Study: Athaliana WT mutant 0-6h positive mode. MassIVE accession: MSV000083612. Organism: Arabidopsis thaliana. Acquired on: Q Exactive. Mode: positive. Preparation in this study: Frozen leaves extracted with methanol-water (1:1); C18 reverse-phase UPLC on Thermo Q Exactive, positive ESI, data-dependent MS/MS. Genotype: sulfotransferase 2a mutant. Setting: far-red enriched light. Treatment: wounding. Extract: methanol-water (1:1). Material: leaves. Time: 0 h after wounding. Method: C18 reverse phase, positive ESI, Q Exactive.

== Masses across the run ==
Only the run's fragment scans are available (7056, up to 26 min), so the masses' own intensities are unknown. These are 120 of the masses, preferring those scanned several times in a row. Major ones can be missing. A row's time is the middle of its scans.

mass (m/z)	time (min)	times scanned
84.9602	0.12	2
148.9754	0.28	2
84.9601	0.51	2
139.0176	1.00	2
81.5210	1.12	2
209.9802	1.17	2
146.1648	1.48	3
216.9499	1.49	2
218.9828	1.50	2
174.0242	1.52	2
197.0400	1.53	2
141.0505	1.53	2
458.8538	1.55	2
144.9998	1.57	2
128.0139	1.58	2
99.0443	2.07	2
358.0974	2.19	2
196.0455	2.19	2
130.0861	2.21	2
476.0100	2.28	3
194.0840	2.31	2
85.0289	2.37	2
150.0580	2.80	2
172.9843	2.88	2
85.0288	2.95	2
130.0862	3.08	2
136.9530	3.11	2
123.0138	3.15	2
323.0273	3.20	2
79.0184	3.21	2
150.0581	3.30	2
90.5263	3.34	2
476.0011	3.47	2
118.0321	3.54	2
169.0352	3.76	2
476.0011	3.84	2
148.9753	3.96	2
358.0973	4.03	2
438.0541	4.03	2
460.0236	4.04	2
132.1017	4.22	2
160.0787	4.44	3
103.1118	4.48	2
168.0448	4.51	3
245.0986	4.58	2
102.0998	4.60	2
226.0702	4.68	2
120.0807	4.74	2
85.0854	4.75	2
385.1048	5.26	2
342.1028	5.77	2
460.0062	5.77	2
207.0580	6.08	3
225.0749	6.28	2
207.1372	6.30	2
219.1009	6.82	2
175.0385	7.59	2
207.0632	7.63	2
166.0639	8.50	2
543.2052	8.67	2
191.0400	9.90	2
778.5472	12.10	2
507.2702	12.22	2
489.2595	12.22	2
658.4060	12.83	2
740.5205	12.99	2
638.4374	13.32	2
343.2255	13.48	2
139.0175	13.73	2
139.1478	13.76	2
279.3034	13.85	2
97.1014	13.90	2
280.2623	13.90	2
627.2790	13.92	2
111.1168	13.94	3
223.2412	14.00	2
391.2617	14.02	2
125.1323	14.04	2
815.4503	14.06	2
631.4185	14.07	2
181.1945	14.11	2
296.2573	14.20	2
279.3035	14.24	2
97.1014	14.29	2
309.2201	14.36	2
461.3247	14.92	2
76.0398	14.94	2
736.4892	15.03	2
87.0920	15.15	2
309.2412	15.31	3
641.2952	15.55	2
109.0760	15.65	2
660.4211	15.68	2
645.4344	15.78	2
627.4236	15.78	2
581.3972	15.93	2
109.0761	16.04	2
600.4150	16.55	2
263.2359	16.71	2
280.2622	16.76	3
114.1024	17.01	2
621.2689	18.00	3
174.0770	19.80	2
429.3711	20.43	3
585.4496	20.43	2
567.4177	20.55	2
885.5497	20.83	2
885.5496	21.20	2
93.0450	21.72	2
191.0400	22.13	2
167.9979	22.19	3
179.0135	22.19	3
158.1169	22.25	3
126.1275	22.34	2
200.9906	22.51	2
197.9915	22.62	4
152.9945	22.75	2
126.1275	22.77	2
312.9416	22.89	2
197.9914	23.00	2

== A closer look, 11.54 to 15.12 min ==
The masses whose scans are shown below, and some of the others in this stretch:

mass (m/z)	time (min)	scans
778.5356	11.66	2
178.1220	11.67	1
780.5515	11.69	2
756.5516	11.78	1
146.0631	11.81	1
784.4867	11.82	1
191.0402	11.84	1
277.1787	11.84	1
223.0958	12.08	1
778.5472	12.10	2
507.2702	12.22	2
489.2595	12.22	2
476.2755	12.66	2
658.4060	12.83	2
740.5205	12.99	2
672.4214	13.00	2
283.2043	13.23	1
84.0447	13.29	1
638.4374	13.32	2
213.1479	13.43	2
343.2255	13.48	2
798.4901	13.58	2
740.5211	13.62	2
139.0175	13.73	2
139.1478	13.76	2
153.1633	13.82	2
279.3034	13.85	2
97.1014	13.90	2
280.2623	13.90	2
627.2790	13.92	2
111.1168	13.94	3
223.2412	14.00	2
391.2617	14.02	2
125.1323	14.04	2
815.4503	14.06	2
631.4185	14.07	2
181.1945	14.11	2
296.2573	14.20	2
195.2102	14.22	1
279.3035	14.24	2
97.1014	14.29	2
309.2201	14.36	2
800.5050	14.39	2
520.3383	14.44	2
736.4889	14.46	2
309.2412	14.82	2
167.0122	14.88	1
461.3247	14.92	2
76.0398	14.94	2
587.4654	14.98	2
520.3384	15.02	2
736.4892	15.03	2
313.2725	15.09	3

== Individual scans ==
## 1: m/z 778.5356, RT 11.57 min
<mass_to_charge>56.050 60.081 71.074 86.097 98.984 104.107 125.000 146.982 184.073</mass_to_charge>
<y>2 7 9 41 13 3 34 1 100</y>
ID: The ion is C42H78NNaO8P+. Confidence 0.96. Class: Glycerophospholipids. Another ion of the same compound would help confirm this.
Assigned peaks: 86.097 C5H12N+; 60.081 C3H10N+

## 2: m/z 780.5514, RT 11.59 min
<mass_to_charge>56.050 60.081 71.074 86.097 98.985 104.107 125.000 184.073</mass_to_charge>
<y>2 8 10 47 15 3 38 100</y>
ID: Level 3: PC 36:5 | C44H78NO8P | [M+H]+.
Assigned peaks: 184.073 C5H15NO4P+; 125.000 C2H6O4P+; 98.985 H4O4P+; 86.097 C5H12N+; 60.081 C3H10N+

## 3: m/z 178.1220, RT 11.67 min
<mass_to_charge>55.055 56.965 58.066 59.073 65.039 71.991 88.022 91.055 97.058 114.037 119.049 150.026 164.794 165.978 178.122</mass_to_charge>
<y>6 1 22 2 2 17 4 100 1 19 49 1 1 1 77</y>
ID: The ion is C11H16NO+. Confidence 1.00.
Candidates for C11H16NO [M]+, with the chance of each: trimethyl-(2-oxo-1-phenylethyl)azanium, C[N+](C)(C)C(C=O)c1ccccc1 (0.09); (4-formylphenyl)methyl-trimethylazanium, C[N+](C)(C)Cc1ccc(C=O)cc1 (0.09); trimethyl(phenacyl)azanium, C[N+](C)(C)CC(=O)c1ccccc1 (0.07); something else (0.75)
Assigned peaks: 178.122 C11H16NO+ precursor; 119.049 C8H7O+ loss of C3H9N; 91.055 C7H7+ loss of C4H9NO; 58.066 C3H8N+; 55.055 C4H7+

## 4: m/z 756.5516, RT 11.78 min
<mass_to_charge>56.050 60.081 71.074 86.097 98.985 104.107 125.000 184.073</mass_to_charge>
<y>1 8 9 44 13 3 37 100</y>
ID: Level 3: PC 34:3 | C42H78NO8P | [M+H]+. Sum composition; the individual chains are not resolved.
Assigned peaks: 184.073 C5H15NO4P+; 125.000 C2H6O4P+; 98.985 H4O4P+; 86.097 C5H12N+; 60.081 C3H10N+

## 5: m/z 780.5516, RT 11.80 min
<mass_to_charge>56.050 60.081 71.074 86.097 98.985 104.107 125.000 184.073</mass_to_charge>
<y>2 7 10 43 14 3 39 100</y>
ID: Lipid: PC 36:5 (C44H78NO8P, [M+H]+).
Assigned peaks: 184.073 C5H15NO4P+; 125.000 C2H6O4P+; 98.985 H4O4P+; 86.097 C5H12N+; 60.081 C3H10N+

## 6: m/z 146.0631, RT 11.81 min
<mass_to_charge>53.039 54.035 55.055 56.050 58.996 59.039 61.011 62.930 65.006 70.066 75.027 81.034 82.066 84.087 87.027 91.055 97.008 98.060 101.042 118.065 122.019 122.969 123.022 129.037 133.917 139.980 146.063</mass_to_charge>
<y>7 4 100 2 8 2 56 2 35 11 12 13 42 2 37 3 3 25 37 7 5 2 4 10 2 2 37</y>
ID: The ion is C6H12NOS+. Confidence 1.00. Class: Sulfoxides.
Assigned peaks: 146.063 C6H12NOS+ precursor; 129.037 C6H9OS+ loss of NH3; 101.042 C5H9S+ loss of CH3NO; 98.060 C5H8NO+ loss of CH4S; 87.027 C4H7S+ loss of C2H5NO; 82.066 C5H8N+ loss of CH4OS; 81.034 C5H5O+; 75.027 C3H7S+ loss of C3H5NO; 70.066 C4H8N+ loss of C2H4OS; 65.006 CH5OS+ loss of C5H7N; 61.011 C2H5S+ loss of C4H7NO; 58.996 C2H3S+ loss of C4H9NO; 55.055 C4H7+ loss of C2H5NOS; 54.035 C3H4N+ loss of C3H8OS; 53.039 C4H5+ loss of C2H7NOS

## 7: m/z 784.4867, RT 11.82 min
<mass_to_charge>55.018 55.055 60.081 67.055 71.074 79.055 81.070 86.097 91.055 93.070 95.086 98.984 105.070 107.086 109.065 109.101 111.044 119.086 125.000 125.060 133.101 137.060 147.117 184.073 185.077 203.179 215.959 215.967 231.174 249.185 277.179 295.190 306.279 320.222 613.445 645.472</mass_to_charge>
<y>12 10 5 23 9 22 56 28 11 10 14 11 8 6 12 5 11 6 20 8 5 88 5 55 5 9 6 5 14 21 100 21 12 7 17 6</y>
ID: Precursor ion composition C45H71NO8P+; no structure assigned.
Assigned peaks: 320.222 C19H30NO3+; 306.279 C20H36NO+; 295.190 C17H27O4+; 277.179 C17H25O3+; 249.185 C16H25O2+; 231.174 C16H23O+; 203.179 C15H23+; 184.073 C5H15NO4P+; 147.117 C11H15+; 137.060 C8H9O2+; 133.101 C10H13+; 125.060 C7H9O2+; 125.000 C2H6O4P+; 119.086 C9H11+; 111.044 C6H7O2+; 109.101 C8H13+; 109.065 C7H9O+; 107.086 C8H11+; 105.070 C8H9+; 98.984 H4O4P+; 95.086 C7H11+; 93.070 C7H9+; 91.055 C7H7+; 86.097 C5H12N+; 81.070 C6H9+; 79.055 C6H7+; 67.055 C5H7+; 60.081 C3H10N+; 55.055 C4H7+; 55.018 C3H3O+

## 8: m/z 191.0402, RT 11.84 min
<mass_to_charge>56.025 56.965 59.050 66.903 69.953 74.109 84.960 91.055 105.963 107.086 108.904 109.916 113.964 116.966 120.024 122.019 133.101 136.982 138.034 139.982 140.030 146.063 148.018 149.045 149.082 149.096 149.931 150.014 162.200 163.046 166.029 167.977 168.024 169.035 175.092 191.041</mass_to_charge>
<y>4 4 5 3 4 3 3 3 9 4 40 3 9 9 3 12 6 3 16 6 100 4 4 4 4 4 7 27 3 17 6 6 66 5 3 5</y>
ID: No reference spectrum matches. Formula: undetermined. Neutral losses: CO to 163.046.

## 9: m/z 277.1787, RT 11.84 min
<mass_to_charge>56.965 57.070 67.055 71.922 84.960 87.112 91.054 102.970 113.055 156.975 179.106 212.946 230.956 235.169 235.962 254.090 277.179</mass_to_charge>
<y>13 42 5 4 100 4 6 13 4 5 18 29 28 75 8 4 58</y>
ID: Best ion formula, uncertain: C17H25O3+. The call may need more than this one scan.

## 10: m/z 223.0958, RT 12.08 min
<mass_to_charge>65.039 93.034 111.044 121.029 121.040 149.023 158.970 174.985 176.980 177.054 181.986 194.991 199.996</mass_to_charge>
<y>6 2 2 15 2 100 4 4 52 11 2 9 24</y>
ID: Diethyl phthalate, CCOC(=O)c1ccccc1C(=O)OCC or a close isomer (C12H14O4, [M+H]+). Confidence 0.97. Class: Benzene and substituted derivatives.
Candidates for C12H14O4 [M+H]+, with the chance of each: Diethyl phthalate, CCOC(=O)c1ccccc1C(=O)OCC (0.48); something else (0.52)
Assigned peaks: 177.054 C10H9O3+ loss of C2H6O; 149.023 C8H5O3+ loss of C4H10O; 121.029 C7H5O2+; 65.039 C5H5+

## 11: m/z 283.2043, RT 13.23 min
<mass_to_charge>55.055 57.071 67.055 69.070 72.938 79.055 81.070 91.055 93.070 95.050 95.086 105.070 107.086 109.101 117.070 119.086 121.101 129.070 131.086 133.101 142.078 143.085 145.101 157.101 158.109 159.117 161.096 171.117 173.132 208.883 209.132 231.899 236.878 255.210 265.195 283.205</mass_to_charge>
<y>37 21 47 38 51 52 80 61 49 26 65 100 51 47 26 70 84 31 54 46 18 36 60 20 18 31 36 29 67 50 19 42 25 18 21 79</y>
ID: The ion is C20H27O+. Confidence 1.00.
Candidates for C20H26O [M+H]+, with the chance of each: 3,4-didehydroretinal, CC(C=CC=C(C)C=CC1=C(C)C=CCC1(C)C)=CC=O (0.20); CC(C=CC=C(C)C1=CC2=C(C)CCCC2(C)C1)=CC=O (0.04); something else (0.76)
Assigned peaks: 283.205 C20H27O+ precursor; 265.195 C20H25+ loss of H2O; 255.210 C19H27+ loss of CO; 209.132 C16H17+ loss of C4H10O; 173.132 C13H17+; 171.117 C13H15+; 161.096 C11H13O+; 159.117 C12H15+; 158.109 C12H14+•; 157.101 C12H13+; 145.101 C11H13+; 143.085 C11H11+; 142.078 C11H10+•; 133.101 C10H13+; 131.086 C10H11+; 129.070 C10H9+; 121.101 C9H13+; 119.086 C9H11+; 117.070 C9H9+; 109.101 C8H13+; 107.086 C8H11+; 105.070 C8H9+; 95.086 C7H11+; 95.050 C6H7O+; 93.070 C7H9+; 91.055 C7H7+; 81.070 C6H9+; 79.055 C6H7+; 69.070 C5H9+; 67.055 C5H7+; 57.071 C4H9+; 55.055 C4H7+

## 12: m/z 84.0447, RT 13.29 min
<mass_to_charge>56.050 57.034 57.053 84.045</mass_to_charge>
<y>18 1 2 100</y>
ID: The ion is C4H6NO+. Confidence 0.91.
Assigned peaks: 84.045 C4H6NO+ precursor; 57.034 C3H5O+ loss of HCN; 56.050 C3H6N+ loss of CO

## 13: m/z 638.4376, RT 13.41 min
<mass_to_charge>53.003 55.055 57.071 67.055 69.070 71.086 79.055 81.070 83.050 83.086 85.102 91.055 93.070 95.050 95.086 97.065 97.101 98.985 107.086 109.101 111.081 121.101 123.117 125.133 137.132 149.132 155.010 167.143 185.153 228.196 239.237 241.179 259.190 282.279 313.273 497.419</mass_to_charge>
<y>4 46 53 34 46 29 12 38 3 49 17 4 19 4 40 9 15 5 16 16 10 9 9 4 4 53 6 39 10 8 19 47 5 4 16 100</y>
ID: The ion is C32H65NO9P+. Confidence 0.99. Class: Glycerophospholipids.
Assigned peaks: 497.419 C30H57O5+; 313.273 C19H37O3+; 259.190 C14H27O4+; 241.179 C14H25O3+; 239.237 C16H31O+; 228.196 C13H26NO2+; 185.153 C11H21O2+; 167.143 C11H19O+; 155.010 C3H8O5P+; 149.132 C11H17+; 125.133 C9H17+; 123.117 C9H15+; 121.101 C9H13+; 111.081 C7H11O+; 109.101 C8H13+; 107.086 C8H11+; 98.985 H4O4P+; 97.101 C7H13+; 97.065 C6H9O+; 95.086 C7H11+; 93.070 C7H9+; 85.102 C6H13+; 83.086 C6H11+; 81.070 C6H9+; 79.055 C6H7+; 71.086 C5H11+; 69.070 C5H9+; 67.055 C5H7+; 57.071 C4H9+; 55.055 C4H7+

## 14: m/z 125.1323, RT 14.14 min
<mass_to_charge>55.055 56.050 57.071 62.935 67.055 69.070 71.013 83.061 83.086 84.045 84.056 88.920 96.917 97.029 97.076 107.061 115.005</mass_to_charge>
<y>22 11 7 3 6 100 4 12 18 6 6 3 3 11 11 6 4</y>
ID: The ion is C9H17+. Confidence 0.96.
Assigned peaks: 83.086 C6H11+ loss of C3H6; 69.070 C5H9+ loss of C4H8; 67.055 C5H7+ loss of C4H10; 57.071 C4H9+ loss of C5H8; 55.055 C4H7+ loss of C5H10

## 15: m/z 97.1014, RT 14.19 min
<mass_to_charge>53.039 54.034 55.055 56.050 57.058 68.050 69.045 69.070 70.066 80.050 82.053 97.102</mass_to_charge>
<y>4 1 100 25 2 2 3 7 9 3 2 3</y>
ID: The ion is C7H13+. Possibly formed in the source. Confidence 0.95.
Assigned peaks: 97.102 C7H13+ precursor; 69.070 C5H9+ loss of C2H4; 55.055 C4H7+ loss of C3H6

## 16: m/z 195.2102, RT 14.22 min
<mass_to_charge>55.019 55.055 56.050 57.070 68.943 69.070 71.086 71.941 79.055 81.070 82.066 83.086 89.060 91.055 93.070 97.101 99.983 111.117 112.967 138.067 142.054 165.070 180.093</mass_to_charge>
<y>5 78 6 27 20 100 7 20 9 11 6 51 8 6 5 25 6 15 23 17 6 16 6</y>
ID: The ion is C14H27+. Confidence 1.00.
Assigned peaks: 111.117 C8H15+ loss of C6H12; 97.101 C7H13+ loss of C7H14; 83.086 C6H11+; 81.070 C6H9+; 71.086 C5H11+; 69.070 C5H9+; 57.070 C4H9+; 55.055 C4H7+

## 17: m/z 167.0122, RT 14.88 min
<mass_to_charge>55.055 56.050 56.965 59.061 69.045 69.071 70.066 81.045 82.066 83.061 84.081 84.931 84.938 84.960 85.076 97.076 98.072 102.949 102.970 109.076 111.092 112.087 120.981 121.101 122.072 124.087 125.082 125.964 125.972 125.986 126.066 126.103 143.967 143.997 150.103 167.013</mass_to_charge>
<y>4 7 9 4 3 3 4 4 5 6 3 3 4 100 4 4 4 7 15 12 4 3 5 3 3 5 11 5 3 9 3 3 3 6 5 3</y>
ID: Reads as inorganic or metal-containing ion. This scan alone may not settle the call. Confidence 0.78.

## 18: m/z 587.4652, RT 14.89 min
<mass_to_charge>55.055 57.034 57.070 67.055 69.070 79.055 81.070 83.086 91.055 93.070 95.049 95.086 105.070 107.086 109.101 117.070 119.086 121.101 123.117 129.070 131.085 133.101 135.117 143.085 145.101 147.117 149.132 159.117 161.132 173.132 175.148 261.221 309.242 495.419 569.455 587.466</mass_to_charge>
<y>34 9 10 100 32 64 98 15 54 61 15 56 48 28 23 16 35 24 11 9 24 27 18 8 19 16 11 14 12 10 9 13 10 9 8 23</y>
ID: Best ion formula, uncertain: C37H63O5+.
Assigned peaks: 587.466 C37H63O5+ precursor; 569.455 C37H61O4+ loss of H2O; 495.419 C34H55O2+ loss of C3H8O3; 309.242 C19H33O3+; 261.221 C18H29O+; 175.148 C13H19+; 173.132 C13H17+; 161.132 C12H17+; 159.117 C12H15+; 149.132 C11H17+; 147.117 C11H15+; 145.101 C11H13+; 143.085 C11H11+; 135.117 C10H15+; 133.101 C10H13+; 131.085 C10H11+; 129.070 C10H9+; 123.117 C9H15+; 121.101 C9H13+; 119.086 C9H11+; 117.070 C9H9+; 109.101 C8H13+; 107.086 C8H11+; 105.070 C8H9+; 95.086 C7H11+; 95.049 C6H7O+; 93.070 C7H9+; 91.055 C7H7+; 83.086 C6H11+; 81.070 C6H9+; 79.055 C6H7+; 69.070 C5H9+; 67.055 C5H7+; 57.070 C4H9+; 57.034 C3H5O+; 55.055 C4H7+

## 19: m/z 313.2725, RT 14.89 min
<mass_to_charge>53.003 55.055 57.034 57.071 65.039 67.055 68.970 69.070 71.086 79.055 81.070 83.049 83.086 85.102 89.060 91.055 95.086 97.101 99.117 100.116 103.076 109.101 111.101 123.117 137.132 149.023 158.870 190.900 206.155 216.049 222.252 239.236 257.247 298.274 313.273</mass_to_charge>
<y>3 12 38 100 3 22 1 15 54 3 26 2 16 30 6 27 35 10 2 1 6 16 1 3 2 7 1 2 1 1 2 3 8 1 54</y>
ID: Tentatively the lipid MG 16:0 (C19H38O4, [M+H-H2O]+). Confidence 0.66.
Assigned peaks: 313.273 C19H37O3+ precursor; 257.247 C16H33O2+ loss of C3H4O; 109.101 C8H13+; 103.076 C5H11O2+; 97.101 C7H13+; 95.086 C7H11+; 91.055 C7H7+; 85.102 C6H13+; 83.086 C6H11+; 81.070 C6H9+; 71.086 C5H11+; 69.070 C5H9+; 67.055 C5H7+; 57.071 C4H9+; 57.034 C3H5O+; 55.055 C4H7+

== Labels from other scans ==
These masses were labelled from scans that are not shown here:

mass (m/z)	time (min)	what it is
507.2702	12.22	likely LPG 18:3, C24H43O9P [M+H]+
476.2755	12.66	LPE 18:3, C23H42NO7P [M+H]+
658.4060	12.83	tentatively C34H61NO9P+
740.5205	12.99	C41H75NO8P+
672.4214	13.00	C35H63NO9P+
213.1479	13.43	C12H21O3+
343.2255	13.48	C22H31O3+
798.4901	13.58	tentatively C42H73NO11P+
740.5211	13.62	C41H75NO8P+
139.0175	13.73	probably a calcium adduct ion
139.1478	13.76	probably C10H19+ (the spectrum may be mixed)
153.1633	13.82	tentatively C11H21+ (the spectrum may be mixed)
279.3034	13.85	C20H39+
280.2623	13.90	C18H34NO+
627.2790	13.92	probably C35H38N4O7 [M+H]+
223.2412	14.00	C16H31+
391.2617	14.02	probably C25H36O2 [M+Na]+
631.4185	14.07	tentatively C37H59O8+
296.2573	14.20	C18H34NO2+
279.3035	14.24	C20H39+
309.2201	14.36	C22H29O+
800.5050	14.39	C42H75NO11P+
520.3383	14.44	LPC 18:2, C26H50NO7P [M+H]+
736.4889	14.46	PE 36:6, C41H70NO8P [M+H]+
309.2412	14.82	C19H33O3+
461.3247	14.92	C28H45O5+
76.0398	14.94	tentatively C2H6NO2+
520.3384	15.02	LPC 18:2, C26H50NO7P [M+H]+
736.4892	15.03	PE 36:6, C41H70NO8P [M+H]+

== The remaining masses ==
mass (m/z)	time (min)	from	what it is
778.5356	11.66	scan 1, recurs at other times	probably C42H78NNaO8P+ (perhaps background, or a peak's tail)
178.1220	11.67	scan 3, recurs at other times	C11H16NO+ (perhaps background, or a peak's tail)
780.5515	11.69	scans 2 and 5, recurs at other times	PC 36:5, C44H78NO8P [M+H]+ (perhaps background, or a peak's tail)
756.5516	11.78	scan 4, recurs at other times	PC 34:3, C42H78NO8P [M+H]+ (perhaps background, or a peak's tail)
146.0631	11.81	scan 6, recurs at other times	C6H12NOS+ (perhaps background, or a peak's tail)
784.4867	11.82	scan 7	C45H71NO8P+
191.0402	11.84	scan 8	not assigned
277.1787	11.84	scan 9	tentatively C17H25O3+
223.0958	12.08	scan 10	Diethyl phthalate or an isomer, C12H14O4 [M+H]+, usually a lab contaminant
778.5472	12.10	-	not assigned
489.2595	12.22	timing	probably [M+H-H2O]+ of the molecule that gives 507.2702 (likely LPG 18:3)
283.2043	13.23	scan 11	C20H27O+
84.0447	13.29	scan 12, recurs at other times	C4H6NO+ (perhaps background, or a peak's tail)
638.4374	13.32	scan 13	C32H65NO9P+
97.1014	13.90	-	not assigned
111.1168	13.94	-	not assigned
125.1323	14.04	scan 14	C9H17+
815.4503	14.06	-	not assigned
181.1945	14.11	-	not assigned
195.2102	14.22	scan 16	C14H27+
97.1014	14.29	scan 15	probably C7H13+
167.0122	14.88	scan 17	probably an inorganic or metal-containing ion
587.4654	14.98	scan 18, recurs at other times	tentatively C37H63O5+ (perhaps background, or a peak's tail)
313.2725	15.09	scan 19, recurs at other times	tentatively MG 16:0, C19H38O4 [M+H-H2O]+ (perhaps background, or a peak's tail)

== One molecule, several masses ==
- At 12.22 min, 2 masses probably come from one molecule, likely LPG 18:3 (C24H43O9P): 507.2702 [M+H]+ and 489.2595 [M+H-H2O]+.